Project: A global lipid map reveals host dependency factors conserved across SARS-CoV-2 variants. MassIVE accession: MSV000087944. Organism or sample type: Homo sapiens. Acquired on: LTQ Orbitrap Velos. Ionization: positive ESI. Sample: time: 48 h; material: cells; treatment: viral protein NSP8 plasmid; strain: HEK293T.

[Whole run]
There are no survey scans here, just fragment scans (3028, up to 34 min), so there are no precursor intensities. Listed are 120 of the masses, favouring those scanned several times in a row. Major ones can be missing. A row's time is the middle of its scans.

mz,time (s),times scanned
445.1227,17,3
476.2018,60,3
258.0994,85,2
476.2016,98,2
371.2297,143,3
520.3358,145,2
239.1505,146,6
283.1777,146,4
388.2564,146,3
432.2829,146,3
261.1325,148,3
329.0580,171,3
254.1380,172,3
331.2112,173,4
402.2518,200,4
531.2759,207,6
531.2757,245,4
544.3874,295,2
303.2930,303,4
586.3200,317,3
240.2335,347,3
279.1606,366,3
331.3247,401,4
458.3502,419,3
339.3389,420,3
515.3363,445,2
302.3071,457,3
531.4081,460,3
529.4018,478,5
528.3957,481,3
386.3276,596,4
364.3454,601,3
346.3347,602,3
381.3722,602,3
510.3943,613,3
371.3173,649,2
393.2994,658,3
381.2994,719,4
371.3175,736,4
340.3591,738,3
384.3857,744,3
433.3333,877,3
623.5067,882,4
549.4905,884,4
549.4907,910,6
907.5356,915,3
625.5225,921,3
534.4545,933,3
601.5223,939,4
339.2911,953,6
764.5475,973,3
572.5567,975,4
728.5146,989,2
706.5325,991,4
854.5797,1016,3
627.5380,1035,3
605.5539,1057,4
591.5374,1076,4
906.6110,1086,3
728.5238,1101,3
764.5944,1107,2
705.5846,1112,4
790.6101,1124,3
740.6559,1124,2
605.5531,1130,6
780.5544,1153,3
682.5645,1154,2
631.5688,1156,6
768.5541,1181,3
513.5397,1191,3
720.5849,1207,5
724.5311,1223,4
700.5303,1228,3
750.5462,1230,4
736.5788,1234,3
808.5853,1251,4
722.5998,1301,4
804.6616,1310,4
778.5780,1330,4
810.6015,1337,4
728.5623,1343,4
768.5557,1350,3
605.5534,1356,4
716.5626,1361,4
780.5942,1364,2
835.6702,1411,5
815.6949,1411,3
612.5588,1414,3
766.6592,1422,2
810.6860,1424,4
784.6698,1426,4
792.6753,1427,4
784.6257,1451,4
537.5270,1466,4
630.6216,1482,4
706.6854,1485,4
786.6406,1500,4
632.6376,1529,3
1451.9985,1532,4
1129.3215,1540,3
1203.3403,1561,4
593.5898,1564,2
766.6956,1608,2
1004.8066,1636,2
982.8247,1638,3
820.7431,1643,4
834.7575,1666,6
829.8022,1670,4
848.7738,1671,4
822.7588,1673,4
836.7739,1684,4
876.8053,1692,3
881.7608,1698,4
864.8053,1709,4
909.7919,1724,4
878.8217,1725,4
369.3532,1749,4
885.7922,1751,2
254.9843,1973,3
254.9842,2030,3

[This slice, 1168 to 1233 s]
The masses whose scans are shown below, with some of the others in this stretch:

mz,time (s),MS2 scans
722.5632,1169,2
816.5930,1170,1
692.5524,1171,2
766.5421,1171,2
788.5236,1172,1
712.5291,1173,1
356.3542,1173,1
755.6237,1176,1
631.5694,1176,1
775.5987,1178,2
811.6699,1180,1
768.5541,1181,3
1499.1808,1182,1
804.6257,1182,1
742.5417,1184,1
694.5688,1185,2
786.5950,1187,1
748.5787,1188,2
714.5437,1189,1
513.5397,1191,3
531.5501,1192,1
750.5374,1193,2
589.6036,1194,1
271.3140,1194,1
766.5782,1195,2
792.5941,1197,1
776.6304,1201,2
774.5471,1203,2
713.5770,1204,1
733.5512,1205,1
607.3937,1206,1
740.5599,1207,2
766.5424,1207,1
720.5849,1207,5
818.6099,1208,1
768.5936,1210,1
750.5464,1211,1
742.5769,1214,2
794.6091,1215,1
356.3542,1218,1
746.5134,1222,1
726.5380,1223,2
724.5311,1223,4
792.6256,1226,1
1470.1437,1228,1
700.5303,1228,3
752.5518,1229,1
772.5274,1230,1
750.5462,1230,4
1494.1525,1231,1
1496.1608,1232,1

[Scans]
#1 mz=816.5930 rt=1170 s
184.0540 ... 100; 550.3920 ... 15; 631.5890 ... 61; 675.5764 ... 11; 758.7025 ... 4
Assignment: Tentative composition C48H83NO7P+. A better scan would help confirm this.
Peaks:
- 550.3920: C35H52NO4+
- 675.5764: C46H75O3+

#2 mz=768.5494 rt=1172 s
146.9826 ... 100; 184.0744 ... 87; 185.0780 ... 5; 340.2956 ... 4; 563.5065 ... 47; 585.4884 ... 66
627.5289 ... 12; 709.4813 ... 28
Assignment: Tentative composition C43H77NO8P+. What was isolated is the M+2 isotope of that ion.

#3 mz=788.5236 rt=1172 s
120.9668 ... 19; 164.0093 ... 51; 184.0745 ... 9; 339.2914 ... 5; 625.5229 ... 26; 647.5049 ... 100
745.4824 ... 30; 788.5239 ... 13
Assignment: Tentative composition C43H76NNaO8P+. Class: Glycerophospholipids.
Peaks:
- 164.0093: C2H8NNaO4P+
- 339.2914: C21H39O3+
- 625.5229: C41H69O4+
- 745.4824: C41H71NaO8P+ loss of C2H5N
- 788.5239: precursor

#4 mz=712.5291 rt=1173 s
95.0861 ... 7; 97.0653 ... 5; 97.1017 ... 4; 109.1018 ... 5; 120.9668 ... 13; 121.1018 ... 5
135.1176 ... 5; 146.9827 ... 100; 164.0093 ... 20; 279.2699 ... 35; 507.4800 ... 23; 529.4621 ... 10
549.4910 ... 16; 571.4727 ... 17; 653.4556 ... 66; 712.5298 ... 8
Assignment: Probably PC O-30:1, C38H76NO7P, as [M+Na]+.
Peaks:
- 95.0861: C7H11+
- 97.0653: C6H9O+
- 97.1017: C7H13+
- 109.1018: C8H13+
- 121.1018: C9H13+
- 135.1176: C10H15+
- 146.9827: C2H5NaO4P+
- 164.0093: C2H8NNaO4P+
- 279.2699: C19H35O+
- 507.4800: C33H63O3+
- 529.4621: C33H62NaO3+
- 549.4910: C35H65O4+
- 653.4556: C35H67NaO7P+ loss of C3H9N
- 712.5298: precursor

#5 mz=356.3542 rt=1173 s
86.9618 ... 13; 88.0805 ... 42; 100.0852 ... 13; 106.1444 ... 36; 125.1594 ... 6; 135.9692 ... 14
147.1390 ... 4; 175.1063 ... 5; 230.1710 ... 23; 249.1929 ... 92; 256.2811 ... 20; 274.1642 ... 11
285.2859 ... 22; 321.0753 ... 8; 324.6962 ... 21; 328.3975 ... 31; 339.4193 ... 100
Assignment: The ion is C22H46NO2+. Much of the strong signal is not assigned to this ion.

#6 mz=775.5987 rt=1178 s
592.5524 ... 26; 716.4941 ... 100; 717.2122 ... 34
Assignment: Tentative composition C42H84N2O8P+. Much of the strong signal is not assigned to this ion.

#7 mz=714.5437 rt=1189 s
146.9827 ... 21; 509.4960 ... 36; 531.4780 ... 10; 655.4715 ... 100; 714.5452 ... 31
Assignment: Probably PC O-30:0, C38H78NO7P, as [M+Na]+.
Peaks:
- 146.9827: C2H5NaO4P+
- 509.4960: C33H65O3+
- 531.4780: C33H64NaO3+
- 655.4715: C35H69NaO7P+ loss of C3H9N
- 714.5452: precursor

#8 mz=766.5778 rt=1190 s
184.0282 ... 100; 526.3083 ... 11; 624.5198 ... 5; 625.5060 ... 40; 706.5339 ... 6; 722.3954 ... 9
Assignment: Tentative composition C44H81NO7P+. A better scan would help confirm this.

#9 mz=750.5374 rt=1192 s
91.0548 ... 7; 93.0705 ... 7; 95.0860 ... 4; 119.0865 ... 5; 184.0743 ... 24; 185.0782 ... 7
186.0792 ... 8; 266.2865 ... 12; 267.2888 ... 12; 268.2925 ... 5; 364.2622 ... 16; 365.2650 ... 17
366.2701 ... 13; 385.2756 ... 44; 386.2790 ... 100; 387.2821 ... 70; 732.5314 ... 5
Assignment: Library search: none. No formula scored well. Fragments with one fitting formula: 93.0705 C7H9+, 91.0548 C7H7+.

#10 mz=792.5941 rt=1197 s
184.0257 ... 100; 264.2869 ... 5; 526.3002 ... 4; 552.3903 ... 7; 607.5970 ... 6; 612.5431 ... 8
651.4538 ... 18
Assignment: Tentative composition C46H83NO7P+.

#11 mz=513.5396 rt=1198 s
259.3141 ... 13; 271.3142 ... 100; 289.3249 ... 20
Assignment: Likely inorganic or metal-containing ion. A better scan would help confirm this.

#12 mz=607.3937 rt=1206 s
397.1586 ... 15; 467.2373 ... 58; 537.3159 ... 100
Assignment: Likely formula C38H55O4P ([M+H]+, ion C38H56O4P+). Class: Organic phosphoric acids and derivatives.
Structure candidates for C38H55O4P [M+H]+, most likely first:
- 0.10 CCC(C)(C)c1ccc(OP(=O)(Oc2ccccc2)Oc2ccc(C(C)(C)CC)cc2C(C)(C)CC)c(C(C)(C)CC)c1 (in silico)
- 0.06 CCC(C)(C)c1ccc(OP(=O)(Oc2ccc(C(C)(C)CC)cc2)Oc2ccc(C(C)(C)CC)cc2C(C)(C)CC)cc1 (in silico)
- 0.84 something else
Peaks:
- 397.1586: C23H26O4P+
- 467.2373: C28H36O4P+
- 537.3159: C33H46O4P+ loss of C5H10

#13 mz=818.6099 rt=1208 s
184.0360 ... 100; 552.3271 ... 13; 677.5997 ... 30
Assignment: Tentative composition C48H85NO7P+. A better scan would help confirm this.

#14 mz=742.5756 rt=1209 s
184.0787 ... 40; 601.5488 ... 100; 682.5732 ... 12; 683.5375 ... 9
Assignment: Tentative composition C40H82NNaO7P+.
Peaks:
- 683.5375: C38H77NaO6P+ loss of C2H5NO

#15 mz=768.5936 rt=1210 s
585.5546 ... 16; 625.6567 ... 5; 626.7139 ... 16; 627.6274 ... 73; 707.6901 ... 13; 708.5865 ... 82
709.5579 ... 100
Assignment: Probably PC 36:2, C44H84NO8P, as [M+H-H2O]+.
Peaks:
- 708.5865: C43H81O5P+•
- 709.5579: C42H78O6P+ loss of C2H5NO

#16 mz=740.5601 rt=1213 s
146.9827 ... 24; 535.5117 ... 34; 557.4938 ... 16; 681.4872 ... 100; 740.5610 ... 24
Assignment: Tentatively the lipid PC O-32:1 (C40H80NO7P, [M+Na]+).
Peaks:
- 146.9827: C2H5NaO4P+
- 535.5117: C35H67O3+
- 557.4938: C35H66NaO3+
- 681.4872: C37H71NaO7P+ loss of C3H9N
- 740.5610: precursor

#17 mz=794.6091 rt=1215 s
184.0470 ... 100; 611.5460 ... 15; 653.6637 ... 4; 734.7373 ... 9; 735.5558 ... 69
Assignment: Tentative composition C46H85NO7P+. A better scan would help confirm this. Much of the strong signal is not assigned to this ion.

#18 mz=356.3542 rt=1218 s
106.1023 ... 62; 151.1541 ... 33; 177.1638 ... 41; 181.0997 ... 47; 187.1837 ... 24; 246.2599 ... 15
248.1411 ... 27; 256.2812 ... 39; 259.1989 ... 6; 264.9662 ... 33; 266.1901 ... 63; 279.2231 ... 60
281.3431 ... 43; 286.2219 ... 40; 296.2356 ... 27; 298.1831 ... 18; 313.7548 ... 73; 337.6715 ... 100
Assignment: Tentative composition C22H46NO2+. Much of the strong signal is not assigned to this ion.

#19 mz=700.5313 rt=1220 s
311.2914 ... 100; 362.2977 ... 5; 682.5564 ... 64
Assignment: Tentative composition C39H75NO7P+.

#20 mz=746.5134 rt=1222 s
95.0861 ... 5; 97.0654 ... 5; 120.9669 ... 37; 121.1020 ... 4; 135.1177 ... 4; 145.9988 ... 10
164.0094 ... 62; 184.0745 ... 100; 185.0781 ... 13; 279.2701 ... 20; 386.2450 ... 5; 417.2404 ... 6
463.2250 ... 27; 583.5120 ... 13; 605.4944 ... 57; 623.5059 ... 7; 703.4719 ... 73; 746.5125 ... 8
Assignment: Tentative composition C41H74NNaO7P+. Class: Glycerophospholipids. A better scan would help confirm this.
Peaks:
- 95.0861: C7H11+
- 97.0654: C6H9O+
- 121.1020: C9H13+
- 135.1177: C10H15+
- 145.9988: C2H6NNaO3P+
- 164.0094: C2H8NNaO4P+
- 279.2701: C19H35O+
- 386.2450: C18H38NNaO4P+
- 417.2404: C19H39NaO6P+
- 463.2250: C23H37NaO6P+
- 583.5120: C39H67O3+
- 703.4719: C39H69NaO7P+ loss of C2H5N
- 746.5125: precursor

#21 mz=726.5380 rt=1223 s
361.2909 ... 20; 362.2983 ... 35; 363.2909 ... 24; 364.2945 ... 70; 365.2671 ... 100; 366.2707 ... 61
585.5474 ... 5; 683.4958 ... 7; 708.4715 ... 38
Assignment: Tentative composition C41H75NO7P+. What was isolated is the M+2 isotope of that ion.

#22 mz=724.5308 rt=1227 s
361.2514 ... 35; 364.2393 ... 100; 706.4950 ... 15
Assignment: Tentative composition C41H75NO7P+. A better scan would help confirm this.
Peaks:
- 361.2514: C19H38O4P+
- 706.4950: C41H71O7P+•

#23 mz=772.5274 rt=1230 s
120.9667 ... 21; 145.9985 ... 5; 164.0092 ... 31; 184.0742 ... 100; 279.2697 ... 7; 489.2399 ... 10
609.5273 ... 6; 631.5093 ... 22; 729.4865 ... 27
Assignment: Tentative composition C43H76NNaO7P+. Class: Glycerophospholipids.
Peaks:
- 145.9985: C2H6NNaO3P+
- 164.0092: C2H8NNaO4P+
- 279.2697: C19H35O+
- 489.2399: C25H39NaO6P+
- 631.5093: C41H68NaO3+
- 729.4865: C41H71NaO7P+ loss of C2H5N

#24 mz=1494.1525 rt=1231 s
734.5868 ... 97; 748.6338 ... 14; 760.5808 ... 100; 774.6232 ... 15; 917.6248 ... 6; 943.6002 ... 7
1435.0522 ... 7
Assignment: Tentative composition C80H164N2NaO16P2+. This ion alone may not settle the call. Much of the strong signal is not assigned to this ion.

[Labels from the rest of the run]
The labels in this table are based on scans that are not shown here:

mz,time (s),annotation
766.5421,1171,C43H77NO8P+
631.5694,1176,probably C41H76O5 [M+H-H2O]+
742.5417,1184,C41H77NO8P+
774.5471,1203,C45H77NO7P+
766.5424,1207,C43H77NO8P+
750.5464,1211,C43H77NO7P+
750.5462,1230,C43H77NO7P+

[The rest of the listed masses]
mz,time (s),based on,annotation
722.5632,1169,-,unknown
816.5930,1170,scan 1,tentatively C48H83NO7P+
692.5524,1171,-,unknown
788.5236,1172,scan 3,tentatively C43H76NNaO8P+
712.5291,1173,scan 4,"likely PC O-30:1, C38H76NO7P [M+Na]+"
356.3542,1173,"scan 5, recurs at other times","probably C22H46NO2+ (the spectrum may be mixed) (perhaps background, or a peak's tail)"
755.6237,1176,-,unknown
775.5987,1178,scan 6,tentatively C42H84N2O8P+ (the spectrum may be mixed)
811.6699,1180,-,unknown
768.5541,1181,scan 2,perhaps an isotope peak of C43H77NO8P+
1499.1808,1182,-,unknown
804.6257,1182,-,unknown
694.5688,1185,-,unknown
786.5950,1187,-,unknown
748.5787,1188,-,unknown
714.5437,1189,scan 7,"likely PC O-30:0, C38H78NO7P [M+Na]+"
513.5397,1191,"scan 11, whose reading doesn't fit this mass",unknown
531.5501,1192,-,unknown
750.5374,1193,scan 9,unknown
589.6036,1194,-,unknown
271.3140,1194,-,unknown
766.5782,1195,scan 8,tentatively C44H81NO7P+
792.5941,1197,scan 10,tentatively C46H83NO7P+
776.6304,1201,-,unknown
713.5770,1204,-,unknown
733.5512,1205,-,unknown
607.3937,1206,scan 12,probably C38H55O4P [M+H]+
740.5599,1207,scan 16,"tentatively PC O-32:1, C40H80NO7P [M+Na]+"
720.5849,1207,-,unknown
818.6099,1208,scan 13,tentatively C48H85NO7P+
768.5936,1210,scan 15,"likely PC 36:2, C44H84NO8P [M+H-H2O]+"
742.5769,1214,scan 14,tentatively C40H82NNaO7P+
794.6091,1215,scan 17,tentatively C46H85NO7P+ (the spectrum may be mixed)
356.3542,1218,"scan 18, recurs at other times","tentatively C22H46NO2+ (the spectrum may be mixed) (perhaps background, or a peak's tail)"
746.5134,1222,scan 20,tentatively C41H74NNaO7P+
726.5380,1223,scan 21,perhaps an isotope peak of C41H75NO7P+
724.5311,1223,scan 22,tentatively C41H75NO7P+
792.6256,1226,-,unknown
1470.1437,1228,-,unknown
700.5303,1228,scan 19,tentatively C39H75NO7P+
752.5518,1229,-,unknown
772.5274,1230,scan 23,tentatively C43H76NNaO7P+
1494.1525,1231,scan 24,tentatively C80H164N2NaO16P2+ (the spectrum may be mixed)
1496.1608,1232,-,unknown